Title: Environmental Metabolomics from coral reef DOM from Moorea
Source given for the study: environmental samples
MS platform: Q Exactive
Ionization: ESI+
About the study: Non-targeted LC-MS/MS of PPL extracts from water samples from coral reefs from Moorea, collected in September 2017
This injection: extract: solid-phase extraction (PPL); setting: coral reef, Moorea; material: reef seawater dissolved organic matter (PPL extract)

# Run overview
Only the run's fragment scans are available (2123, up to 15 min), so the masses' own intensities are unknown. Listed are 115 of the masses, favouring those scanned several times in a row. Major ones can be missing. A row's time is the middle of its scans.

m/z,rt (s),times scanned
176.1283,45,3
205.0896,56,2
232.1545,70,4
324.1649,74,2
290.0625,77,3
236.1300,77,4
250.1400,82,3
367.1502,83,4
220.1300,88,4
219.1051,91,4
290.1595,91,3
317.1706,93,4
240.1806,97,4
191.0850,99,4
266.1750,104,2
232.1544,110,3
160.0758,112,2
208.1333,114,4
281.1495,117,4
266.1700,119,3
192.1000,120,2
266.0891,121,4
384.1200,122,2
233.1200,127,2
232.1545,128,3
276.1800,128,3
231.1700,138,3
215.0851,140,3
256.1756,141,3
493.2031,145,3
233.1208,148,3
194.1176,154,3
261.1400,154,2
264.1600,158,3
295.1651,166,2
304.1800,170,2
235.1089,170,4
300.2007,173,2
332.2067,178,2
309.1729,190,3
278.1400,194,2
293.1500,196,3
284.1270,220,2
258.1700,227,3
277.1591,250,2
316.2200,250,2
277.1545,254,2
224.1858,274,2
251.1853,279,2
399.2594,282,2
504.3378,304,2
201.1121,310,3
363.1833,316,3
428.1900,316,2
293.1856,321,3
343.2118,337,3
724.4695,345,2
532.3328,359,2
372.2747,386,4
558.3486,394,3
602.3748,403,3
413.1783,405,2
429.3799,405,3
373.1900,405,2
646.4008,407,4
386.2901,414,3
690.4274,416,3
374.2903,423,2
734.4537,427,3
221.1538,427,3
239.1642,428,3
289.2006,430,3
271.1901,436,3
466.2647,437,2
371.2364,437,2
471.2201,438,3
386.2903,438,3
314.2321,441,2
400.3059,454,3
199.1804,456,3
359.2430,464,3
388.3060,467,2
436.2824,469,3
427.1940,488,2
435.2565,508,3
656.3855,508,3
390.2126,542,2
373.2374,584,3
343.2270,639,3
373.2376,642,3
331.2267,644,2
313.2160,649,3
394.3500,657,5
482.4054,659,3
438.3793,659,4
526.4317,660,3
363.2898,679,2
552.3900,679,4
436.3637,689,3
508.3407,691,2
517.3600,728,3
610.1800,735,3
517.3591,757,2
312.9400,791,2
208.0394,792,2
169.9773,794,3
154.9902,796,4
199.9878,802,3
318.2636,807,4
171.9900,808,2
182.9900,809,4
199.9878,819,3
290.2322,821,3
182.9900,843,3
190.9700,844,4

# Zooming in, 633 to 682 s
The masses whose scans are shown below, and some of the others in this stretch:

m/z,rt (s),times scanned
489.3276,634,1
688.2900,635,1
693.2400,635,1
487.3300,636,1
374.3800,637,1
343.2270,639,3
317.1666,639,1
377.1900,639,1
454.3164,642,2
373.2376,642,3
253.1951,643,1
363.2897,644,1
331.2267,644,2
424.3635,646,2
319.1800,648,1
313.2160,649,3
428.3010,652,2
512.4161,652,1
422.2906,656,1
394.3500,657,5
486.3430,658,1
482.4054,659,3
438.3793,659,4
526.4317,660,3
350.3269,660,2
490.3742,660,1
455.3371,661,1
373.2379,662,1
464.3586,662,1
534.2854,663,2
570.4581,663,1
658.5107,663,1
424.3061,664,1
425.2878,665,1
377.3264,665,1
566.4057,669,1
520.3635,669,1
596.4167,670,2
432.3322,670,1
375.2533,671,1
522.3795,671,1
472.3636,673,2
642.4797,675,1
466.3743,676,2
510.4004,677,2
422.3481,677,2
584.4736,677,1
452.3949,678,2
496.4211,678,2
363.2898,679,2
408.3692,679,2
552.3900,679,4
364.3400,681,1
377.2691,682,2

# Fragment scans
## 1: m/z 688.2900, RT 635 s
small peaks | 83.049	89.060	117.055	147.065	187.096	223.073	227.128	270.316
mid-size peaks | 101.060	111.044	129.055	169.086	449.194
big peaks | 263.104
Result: Fragments with one fitting formula: 169.086 C9H13O3+, 129.055 C6H9O3+, 111.044 C6H7O2+, 101.060 C5H9O2+. Formula candidates: C34H46N3O10S+, score 0.12.

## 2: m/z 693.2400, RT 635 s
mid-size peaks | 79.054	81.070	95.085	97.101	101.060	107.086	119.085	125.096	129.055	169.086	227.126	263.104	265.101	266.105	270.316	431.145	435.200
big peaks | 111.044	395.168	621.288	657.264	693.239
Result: Precursor loses HCl to 657.264. Fragments with one fitting formula: 129.055 C6H9O3+, 125.096 C8H13O+, 119.085 C9H11+, 111.044 C6H7O2+, 107.086 C8H11+, 101.060 C5H9O2+, 97.101 C7H13+, 95.085 C7H11+, 81.070 C6H9+, 79.054 C6H7+.

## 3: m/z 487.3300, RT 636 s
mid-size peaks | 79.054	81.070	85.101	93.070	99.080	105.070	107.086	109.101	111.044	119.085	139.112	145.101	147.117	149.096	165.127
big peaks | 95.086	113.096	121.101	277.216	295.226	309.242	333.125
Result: Fragments with one fitting formula: 165.127 C11H17O+, 149.096 C10H13O+, 147.117 C11H15+, 145.101 C11H13+, 139.112 C9H15O+, 121.101 C9H13+, 119.085 C9H11+, 113.096 C7H13O+, 111.044 C6H7O2+, 109.101 C8H13+, 107.086 C8H11+, 105.070 C8H9+, 99.080 C6H11O+, 95.086 C7H11+, 93.070 C7H9+, 85.101 C6H13+, 81.070 C6H9+, 79.054 C6H7+.

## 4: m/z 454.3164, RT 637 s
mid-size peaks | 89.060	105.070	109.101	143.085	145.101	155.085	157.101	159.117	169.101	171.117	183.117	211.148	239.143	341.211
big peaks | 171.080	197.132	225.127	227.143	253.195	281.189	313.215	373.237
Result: C25H44NO6+; most likely C25H40O6 as [M+NH4]+. No structure assigned. (p = 0.96).
Fragment ions:
- 105.070 = C8H9+
- 109.101 = C8H13+
- 143.085 = C11H11+
- 145.101 = C11H13+
- 155.085 = C12H11+
- 157.101 = C12H13+
- 159.117 = C12H15+
- 169.101 = C13H13+
- 171.080 = C12H11O+
- 171.117 = C13H15+
- 183.117 = C14H15+
- 197.132 = C15H17+
- 211.148 = C16H19+
- 225.127 = C16H17O+
- 227.143 = C16H19O+
- 239.143 = C17H19O+
- 341.211 = C22H29O3+
- 373.237 = C23H33O4+
Candidates for C25H40O6 [M+NH4]+, with the chance of each:
- COC1CC2(OC)OC(OC)C3C(OC(C)=O)CC(C(C)=CCC=C(C)C)C3C2C1C: 12%
- something else: 88%

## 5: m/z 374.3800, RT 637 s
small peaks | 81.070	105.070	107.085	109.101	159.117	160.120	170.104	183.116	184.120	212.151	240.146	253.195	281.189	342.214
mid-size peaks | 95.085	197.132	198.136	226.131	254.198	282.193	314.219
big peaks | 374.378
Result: Fragments with one fitting formula: 159.117 C12H15+, 109.101 C8H13+, 107.085 C8H11+, 105.070 C8H9+, 95.085 C7H11+, 81.070 C6H9+.

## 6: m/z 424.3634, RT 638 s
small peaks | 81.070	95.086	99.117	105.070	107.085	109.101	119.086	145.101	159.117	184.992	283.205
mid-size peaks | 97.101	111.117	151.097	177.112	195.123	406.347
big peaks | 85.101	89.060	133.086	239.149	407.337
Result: [M+NH4]+ of C22H46O6; probably Laureth-5, CCCCCCCCCCCCOCCOCCOCCOCCOCCO or a near isomer. (p = 0.79). Likely class: Organooxygen compounds.
Fragment ions:
- 81.070 = C6H9+
- 85.101 = C6H13+
- 95.086 = C7H11+
- 97.101 = C7H13+
- 99.117 = C7H15+
- 105.070 = C8H9+
- 107.085 = C8H11+
- 109.101 = C8H13+
- 111.117 = C8H15+
- 119.086 = C9H11+
- 145.101 = C11H13+
- 151.097 = C6H15O4+
- 159.117 = C12H15+
- 195.123 = C8H19O5+
- 239.149 = C10H23O6+
- 407.337 = C22H47O6+

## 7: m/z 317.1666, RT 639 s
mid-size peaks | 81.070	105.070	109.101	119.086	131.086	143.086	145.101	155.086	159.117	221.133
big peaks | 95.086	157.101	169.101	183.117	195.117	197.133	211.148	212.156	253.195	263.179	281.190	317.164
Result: Precursor loses HCl to 281.190. Fragments with one fitting formula: 169.101 C13H13+, 159.117 C12H15+, 157.101 C12H13+, 155.086 C12H11+, 145.101 C11H13+, 143.086 C11H11+, 131.086 C10H11+, 119.086 C9H11+, 109.101 C8H13+, 105.070 C8H9+, 95.086 C7H11+, 81.070 C6H9+. Formula candidates: C20H26ClO+, score 0.41. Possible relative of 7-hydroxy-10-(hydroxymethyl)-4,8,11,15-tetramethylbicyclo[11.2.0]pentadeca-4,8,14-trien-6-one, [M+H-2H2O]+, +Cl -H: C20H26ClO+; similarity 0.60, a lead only.

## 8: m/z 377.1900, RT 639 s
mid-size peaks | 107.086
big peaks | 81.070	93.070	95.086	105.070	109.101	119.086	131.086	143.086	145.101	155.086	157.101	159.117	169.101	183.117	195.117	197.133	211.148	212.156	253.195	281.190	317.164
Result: Fragments with one fitting formula: 169.101 C13H13+, 159.117 C12H15+, 157.101 C12H13+, 155.086 C12H11+, 145.101 C11H13+, 143.086 C11H11+, 131.086 C10H11+, 119.086 C9H11+, 109.101 C8H13+, 107.086 C8H11+, 105.070 C8H9+, 95.086 C7H11+, 93.070 C7H9+, 81.070 C6H9+. Formula candidates: C20H29N2O3S+, score 0.18.

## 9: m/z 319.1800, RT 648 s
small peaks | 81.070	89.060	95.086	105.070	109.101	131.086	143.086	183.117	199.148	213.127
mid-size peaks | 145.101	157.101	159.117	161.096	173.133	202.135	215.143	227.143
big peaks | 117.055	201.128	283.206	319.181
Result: Fragments with one fitting formula: 173.133 C13H17+, 159.117 C12H15+, 157.101 C12H13+, 145.101 C11H13+, 117.055 C5H9O3+.

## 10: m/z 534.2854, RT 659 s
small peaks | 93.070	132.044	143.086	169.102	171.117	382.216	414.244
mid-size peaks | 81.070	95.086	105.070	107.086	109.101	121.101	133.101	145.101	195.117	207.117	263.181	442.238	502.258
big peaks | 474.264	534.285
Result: Precursor loses C2H4O2 to 474.264. Formula candidates: C32H40NO6+, score 0.72. Under C32H40NO6+: fragment formulas: 502.258 C31H36NO5+, 474.264 C30H36NO4+, 442.238 C29H32NO3+, 414.244 C28H32NO2+, 382.216 C27H28NO+, 207.117 C16H15+, 195.117 C15H15+, 171.117 C13H15+, 169.102 C13H13+, 145.101 C11H13+, 143.086 C11H11+, 133.101 C10H13+, 132.044 C8H6NO+, 121.101 C9H13+, 109.101 C8H13+, 107.086 C8H11+, 105.070 C8H9+, 95.086 C7H11+, 93.070 C7H9+, 81.070 C6H9+.

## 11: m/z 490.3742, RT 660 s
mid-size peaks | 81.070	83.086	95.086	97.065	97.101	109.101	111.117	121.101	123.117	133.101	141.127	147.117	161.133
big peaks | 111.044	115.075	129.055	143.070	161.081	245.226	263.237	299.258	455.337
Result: Tentatively CCCCCCCCC(O)C(CCCCCCCC(=O)OCC)OC(=O)CCCCC(=O)O or a related isomer (C26H48O7, [M+NH4]+). (p = 0.50).
Fragment ions:
- 81.070 = C6H9+
- 83.086 = C6H11+
- 95.086 = C7H11+
- 97.065 = C6H9O+
- 97.101 = C7H13+
- 109.101 = C8H13+
- 111.044 = C6H7O2+
- 111.117 = C8H15+
- 115.075 = C6H11O2+
- 121.101 = C9H13+
- 123.117 = C9H15+
- 129.055 = C6H9O3+
- 133.101 = C10H13+
- 141.127 = C9H17O+
- 143.070 = C7H11O3+
- 147.117 = C11H15+
- 161.081 = C7H13O4+
- 161.133 = C12H17+
- 245.226 = C18H29+
- 263.237 = C18H31O+
- 299.258 = C18H35O3+
- 455.337 = C26H47O6+

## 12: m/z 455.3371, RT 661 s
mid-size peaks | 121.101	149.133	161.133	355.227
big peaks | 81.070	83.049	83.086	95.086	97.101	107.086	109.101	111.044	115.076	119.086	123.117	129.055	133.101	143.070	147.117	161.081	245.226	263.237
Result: Elutes with scan 11, and together they fit one molecule, C26H48O7, as [M+NH4]+ there and [M+H-H2O]+ here. So this ion is probably C26H47O6+.
Fragment ions:
- 81.070 = C6H9+
- 83.049 = C5H7O+
- 83.086 = C6H11+
- 95.086 = C7H11+
- 97.101 = C7H13+
- 107.086 = C8H11+
- 109.101 = C8H13+
- 111.044 = C6H7O2+
- 115.076 = C6H11O2+
- 119.086 = C9H11+
- 121.101 = C9H13+
- 123.117 = C9H15+
- 129.055 = C6H9O3+
- 133.101 = C10H13+
- 143.070 = C7H11O3+
- 147.117 = C11H15+
- 149.133 = C11H17+
- 161.081 = C7H13O4+
- 161.133 = C12H17+
- 245.226 = C18H29+
- 263.237 = C18H31O+

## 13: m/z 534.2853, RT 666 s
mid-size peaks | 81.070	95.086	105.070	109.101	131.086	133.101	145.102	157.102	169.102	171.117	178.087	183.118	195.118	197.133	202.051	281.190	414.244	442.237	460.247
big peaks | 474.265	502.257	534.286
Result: Precursor loses C2H4O2 to 474.265. Formula candidates: C32H40NO6+, score 0.69. Under C32H40NO6+: assigned ions: 502.257 C31H36NO5+, 474.265 C30H36NO4+, 460.247 C29H34NO4+, 442.237 C29H32NO3+, 414.244 C28H32NO2+, 281.190 C20H25O+, 202.051 C11H8NO3+, 197.133 C15H17+, 195.118 C15H15+, 183.118 C14H15+, 171.117 C13H15+, 169.102 C13H13+, 157.102 C12H13+, 145.102 C11H13+, 133.101 C10H13+, 131.086 C10H11+, 109.101 C8H13+, 105.070 C8H9+, 95.086 C7H11+, 81.070 C6H9+.

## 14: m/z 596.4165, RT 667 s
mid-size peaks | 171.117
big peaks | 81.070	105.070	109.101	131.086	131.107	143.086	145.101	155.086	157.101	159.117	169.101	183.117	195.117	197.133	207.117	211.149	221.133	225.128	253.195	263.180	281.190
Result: Formula candidates: C33H58NO8+, score 0.71. Under C33H58NO8+: fragments: 281.190 C20H25O+, 263.180 C20H23+, 253.195 C19H25+, 225.128 C16H17O+, 221.133 C17H17+, 211.149 C16H19+, 207.117 C16H15+, 197.133 C15H17+, 195.117 C15H15+, 183.117 C14H15+, 171.117 C13H15+, 169.101 C13H13+, 159.117 C12H15+, 157.101 C12H13+, 155.086 C12H11+, 145.101 C11H13+, 143.086 C11H11+, 131.107 C7H15O2+, 131.086 C10H11+, 109.101 C8H13+, 105.070 C8H9+, 81.070 C6H9+.

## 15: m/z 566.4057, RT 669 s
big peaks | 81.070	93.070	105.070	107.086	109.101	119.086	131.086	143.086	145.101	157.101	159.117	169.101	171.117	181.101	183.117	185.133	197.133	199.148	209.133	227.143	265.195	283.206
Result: Formula candidates: C32H56NO7+, score 0.86. Under C32H56NO7+: peaks explained: 283.206 C20H27O+, 265.195 C20H25+, 227.143 C16H19O+, 209.133 C16H17+, 199.148 C15H19+, 197.133 C15H17+, 185.133 C14H17+, 183.117 C14H15+, 181.101 C14H13+, 171.117 C13H15+, 169.101 C13H13+, 159.117 C12H15+, 157.101 C12H13+, 145.101 C11H13+, 143.086 C11H11+, 131.086 C10H11+, 119.086 C9H11+, 109.101 C8H13+, 107.086 C8H11+, 105.070 C8H9+, 93.070 C7H9+, 81.070 C6H9+.

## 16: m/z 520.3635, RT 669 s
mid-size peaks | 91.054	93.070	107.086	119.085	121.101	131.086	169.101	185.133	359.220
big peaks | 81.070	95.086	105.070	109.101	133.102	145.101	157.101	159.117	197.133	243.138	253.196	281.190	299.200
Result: Tentative composition C30H50NO6+. (p = 0.88).
Fragment ions:
- 81.070 = C6H9+
- 91.054 = C7H7+
- 93.070 = C7H9+
- 95.086 = C7H11+
- 105.070 = C8H9+
- 107.086 = C8H11+
- 109.101 = C8H13+
- 119.085 = C9H11+
- 121.101 = C9H13+
- 131.086 = C10H11+
- 133.102 = C10H13+
- 145.101 = C11H13+
- 157.101 = C12H13+
- 159.117 = C12H15+
- 169.101 = C13H13+
- 185.133 = C14H17+
- 197.133 = C15H17+
- 243.138 = C16H19O2+
- 253.196 = C19H25+
- 281.190 = C20H25O+
- 299.200 = C20H27O2+
- 359.220 = C22H31O4+

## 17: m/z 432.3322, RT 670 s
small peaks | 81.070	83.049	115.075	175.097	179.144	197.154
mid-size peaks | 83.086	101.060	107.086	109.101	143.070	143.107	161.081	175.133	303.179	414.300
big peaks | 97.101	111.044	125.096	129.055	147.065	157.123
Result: The ion is C23H46NO6+. (p = 0.98). Likely class: Fatty Acyls.
Fragment ions:
- 83.049 = C5H7O+
- 83.086 = C6H11+
- 97.101 = C7H13+
- 101.060 = C5H9O2+
- 107.086 = C8H11+
- 109.101 = C8H13+
- 111.044 = C6H7O2+
- 115.075 = C6H11O2+
- 125.096 = C8H13O+
- 129.055 = C6H9O3+
- 143.070 = C7H11O3+
- 143.107 = C8H15O2+
- 147.065 = C6H11O4+
- 157.123 = C9H17O2+
- 161.081 = C7H13O4+
- 175.097 = C8H15O4+
- 175.133 = C9H19O3+
- 303.179 = C15H27O6+

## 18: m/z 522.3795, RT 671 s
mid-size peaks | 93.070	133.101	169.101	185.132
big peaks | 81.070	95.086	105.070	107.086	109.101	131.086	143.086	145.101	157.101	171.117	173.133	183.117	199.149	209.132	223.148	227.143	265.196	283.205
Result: The ion is C30H52NO6+. (p = 1.00).
Fragment ions:
- 81.070 = C6H9+
- 93.070 = C7H9+
- 95.086 = C7H11+
- 105.070 = C8H9+
- 107.086 = C8H11+
- 109.101 = C8H13+
- 131.086 = C10H11+
- 133.101 = C10H13+
- 143.086 = C11H11+
- 145.101 = C11H13+
- 157.101 = C12H13+
- 169.101 = C13H13+
- 171.117 = C13H15+
- 173.133 = C13H17+
- 183.117 = C14H15+
- 185.132 = C14H17+
- 199.149 = C15H19+
- 209.132 = C16H17+
- 223.148 = C17H19+
- 227.143 = C16H19O+
- 265.196 = C20H25+
- 283.205 = C20H27O+

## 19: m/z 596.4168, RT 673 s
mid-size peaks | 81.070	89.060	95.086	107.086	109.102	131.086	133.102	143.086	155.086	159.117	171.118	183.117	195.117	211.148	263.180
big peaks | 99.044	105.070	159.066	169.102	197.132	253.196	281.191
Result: Tentative composition C33H58NO8+. A better scan would help confirm this. (p = 0.55).
Fragment ions:
- 81.070 = C6H9+
- 95.086 = C7H11+
- 99.044 = C5H7O2+
- 105.070 = C8H9+
- 107.086 = C8H11+
- 109.102 = C8H13+
- 131.086 = C10H11+
- 133.102 = C10H13+
- 143.086 = C11H11+
- 155.086 = C12H11+
- 159.066 = C7H11O4+
- 159.117 = C12H15+
- 169.102 = C13H13+
- 171.118 = C13H15+
- 183.117 = C14H15+
- 195.117 = C15H15+
- 197.132 = C15H17+
- 211.148 = C16H19+
- 263.180 = C20H23+
- 281.191 = C20H25O+

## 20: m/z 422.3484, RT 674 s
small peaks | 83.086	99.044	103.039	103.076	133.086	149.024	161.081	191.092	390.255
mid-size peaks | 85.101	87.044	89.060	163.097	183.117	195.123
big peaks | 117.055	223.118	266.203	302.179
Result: Tentatively methyl 2-[2-[2-(2-tridecoxyethoxy)ethoxy]ethoxy]acetate, CCCCCCCCCCCCCOCCOCCOCCOCC(=O)OC or a related isomer (C22H44O6, [M+NH4]+). (p = 0.58).
Fragment ions:
- 85.101 = C6H13+
- 87.044 = C4H7O2+
- 117.055 = C5H9O3+
- 163.097 = C7H15O4+
- 183.117 = C14H15+
- 195.123 = C8H19O5+
- 223.118 = C9H19O6+

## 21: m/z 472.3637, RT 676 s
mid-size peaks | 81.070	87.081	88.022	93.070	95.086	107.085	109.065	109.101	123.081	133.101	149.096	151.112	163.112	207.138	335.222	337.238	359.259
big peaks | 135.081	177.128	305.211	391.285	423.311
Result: Tentative composition C26H50NO6+. (p = 0.75).
Fragment ions:
- 81.070 = C6H9+
- 87.081 = C5H11O+
- 93.070 = C7H9+
- 95.086 = C7H11+
- 107.085 = C8H11+
- 109.065 = C7H9O+
- 109.101 = C8H13+
- 123.081 = C8H11O+
- 133.101 = C10H13+
- 135.081 = C9H11O+
- 149.096 = C10H13O+
- 151.112 = C10H15O+
- 163.112 = C11H15O+
- 177.128 = C12H17O+
- 207.138 = C13H19O2+
- 359.259 = C23H35O3+
- 391.285 = C24H39O4+
- 423.311 = C25H43O5+

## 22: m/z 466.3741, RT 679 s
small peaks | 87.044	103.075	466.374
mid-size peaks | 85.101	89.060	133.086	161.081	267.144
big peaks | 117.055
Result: Tentatively CCCCCCCCCCCCCOCCOCCOCCOCCOCC(=O)OC or a related isomer (C24H48O7, [M+NH4]+). (p = 0.62).
Fragment ions:
- 85.101 = C6H13+
- 103.075 = C5H11O2+
- 117.055 = C5H9O3+
- 161.081 = C7H13O4+
- 267.144 = C11H23O7+
- 466.374 = C24H52NO7+ (precursor)

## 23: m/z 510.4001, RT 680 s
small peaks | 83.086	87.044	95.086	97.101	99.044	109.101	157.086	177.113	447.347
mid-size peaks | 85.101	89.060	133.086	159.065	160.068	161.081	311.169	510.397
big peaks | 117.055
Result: Tentatively CCCCCCCCCCCCCOCCOCCOCCOCCOCCOCC(=O)OC or a related isomer (C26H52O8, [M+NH4]+). (p = 0.51). Likely class: Carboxylic acids and derivatives.
Fragment ions:
- 85.101 = C6H13+
- 89.060 = C4H9O2+
- 117.055 = C5H9O3+
- 133.086 = C6H13O3+
- 159.065 = C7H11O4+
- 161.081 = C7H13O4+
- 177.113 = C8H17O4+
- 510.397 = C26H56NO8+ (precursor)

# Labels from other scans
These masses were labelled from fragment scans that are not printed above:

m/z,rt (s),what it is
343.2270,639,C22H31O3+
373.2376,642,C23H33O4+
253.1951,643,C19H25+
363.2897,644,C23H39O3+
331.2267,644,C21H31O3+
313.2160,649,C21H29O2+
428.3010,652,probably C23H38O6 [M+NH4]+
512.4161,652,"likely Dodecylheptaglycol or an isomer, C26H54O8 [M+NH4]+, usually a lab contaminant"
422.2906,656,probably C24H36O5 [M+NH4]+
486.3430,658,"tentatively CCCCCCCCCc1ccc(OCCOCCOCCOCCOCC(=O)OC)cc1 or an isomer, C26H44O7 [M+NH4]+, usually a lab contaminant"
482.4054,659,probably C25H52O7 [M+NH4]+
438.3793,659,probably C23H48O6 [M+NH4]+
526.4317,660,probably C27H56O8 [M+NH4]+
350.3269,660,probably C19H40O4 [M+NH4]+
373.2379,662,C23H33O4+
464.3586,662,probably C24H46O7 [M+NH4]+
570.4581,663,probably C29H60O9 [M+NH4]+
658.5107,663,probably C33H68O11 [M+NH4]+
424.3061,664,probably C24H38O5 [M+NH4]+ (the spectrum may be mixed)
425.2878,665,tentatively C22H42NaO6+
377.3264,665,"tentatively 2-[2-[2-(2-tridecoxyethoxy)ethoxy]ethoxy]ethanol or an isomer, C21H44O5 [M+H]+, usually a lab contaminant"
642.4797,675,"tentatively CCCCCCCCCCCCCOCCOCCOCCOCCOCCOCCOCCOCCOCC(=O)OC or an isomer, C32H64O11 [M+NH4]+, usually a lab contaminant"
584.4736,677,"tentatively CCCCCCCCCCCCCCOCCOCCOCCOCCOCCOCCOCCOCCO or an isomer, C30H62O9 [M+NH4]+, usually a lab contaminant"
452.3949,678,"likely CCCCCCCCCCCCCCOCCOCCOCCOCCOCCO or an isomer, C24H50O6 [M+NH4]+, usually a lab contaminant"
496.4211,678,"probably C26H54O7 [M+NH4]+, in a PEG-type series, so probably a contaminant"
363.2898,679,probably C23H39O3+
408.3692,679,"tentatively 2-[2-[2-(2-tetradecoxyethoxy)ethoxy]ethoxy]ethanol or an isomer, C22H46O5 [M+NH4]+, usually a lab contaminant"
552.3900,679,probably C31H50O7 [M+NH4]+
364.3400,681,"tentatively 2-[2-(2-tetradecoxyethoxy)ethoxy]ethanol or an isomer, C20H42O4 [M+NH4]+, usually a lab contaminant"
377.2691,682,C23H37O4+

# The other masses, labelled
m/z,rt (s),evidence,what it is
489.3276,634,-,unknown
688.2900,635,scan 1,unknown
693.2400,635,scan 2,unknown
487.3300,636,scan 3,unknown
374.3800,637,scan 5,unknown
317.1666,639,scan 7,unknown
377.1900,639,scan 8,unknown
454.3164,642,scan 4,probably C25H40O6 [M+NH4]+
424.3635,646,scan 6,"likely Laureth-5 or an isomer, C22H46O6 [M+NH4]+, usually a lab contaminant"
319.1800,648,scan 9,unknown
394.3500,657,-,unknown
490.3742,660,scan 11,"tentatively CCCCCCCCC(O)C(CCCCCCCC(=O)OCC)OC(=O)CCCCC(=O)O or an isomer, C26H48O7 [M+NH4]+"
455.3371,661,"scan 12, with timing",probably [M+H-H2O]+ of the molecule that gives 490.3742 (C26H48O7)
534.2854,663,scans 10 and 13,unknown
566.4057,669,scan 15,unknown
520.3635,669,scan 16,tentatively C30H50NO6+
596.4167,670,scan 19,tentatively C33H58NO8+
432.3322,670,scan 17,C23H46NO6+
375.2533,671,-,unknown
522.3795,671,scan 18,C30H52NO6+
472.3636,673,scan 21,tentatively C26H50NO6+
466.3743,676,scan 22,"tentatively CCCCCCCCCCCCCOCCOCCOCCOCCOCC(=O)OC or an isomer, C24H48O7 [M+NH4]+, usually a lab contaminant"
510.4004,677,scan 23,"tentatively CCCCCCCCCCCCCOCCOCCOCCOCCOCCOCC(=O)OC or an isomer, C26H52O8 [M+NH4]+, usually a lab contaminant"
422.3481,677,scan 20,"tentatively methyl 2-[2-[2-(2-tridecoxyethoxy)ethoxy]ethoxy]acetate or an isomer, C22H44O6 [M+NH4]+, usually a lab contaminant"

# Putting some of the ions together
- At 660 s, 2 masses probably come from one molecule, tentatively CCCCCCCCC(O)C(CCCCCCCC(=O)OCC)OC(=O)CCCCC(=O)O or an isomer (C26H48O7): 490.3742 [M+NH4]+ and 455.3371 [M+H-H2O]+.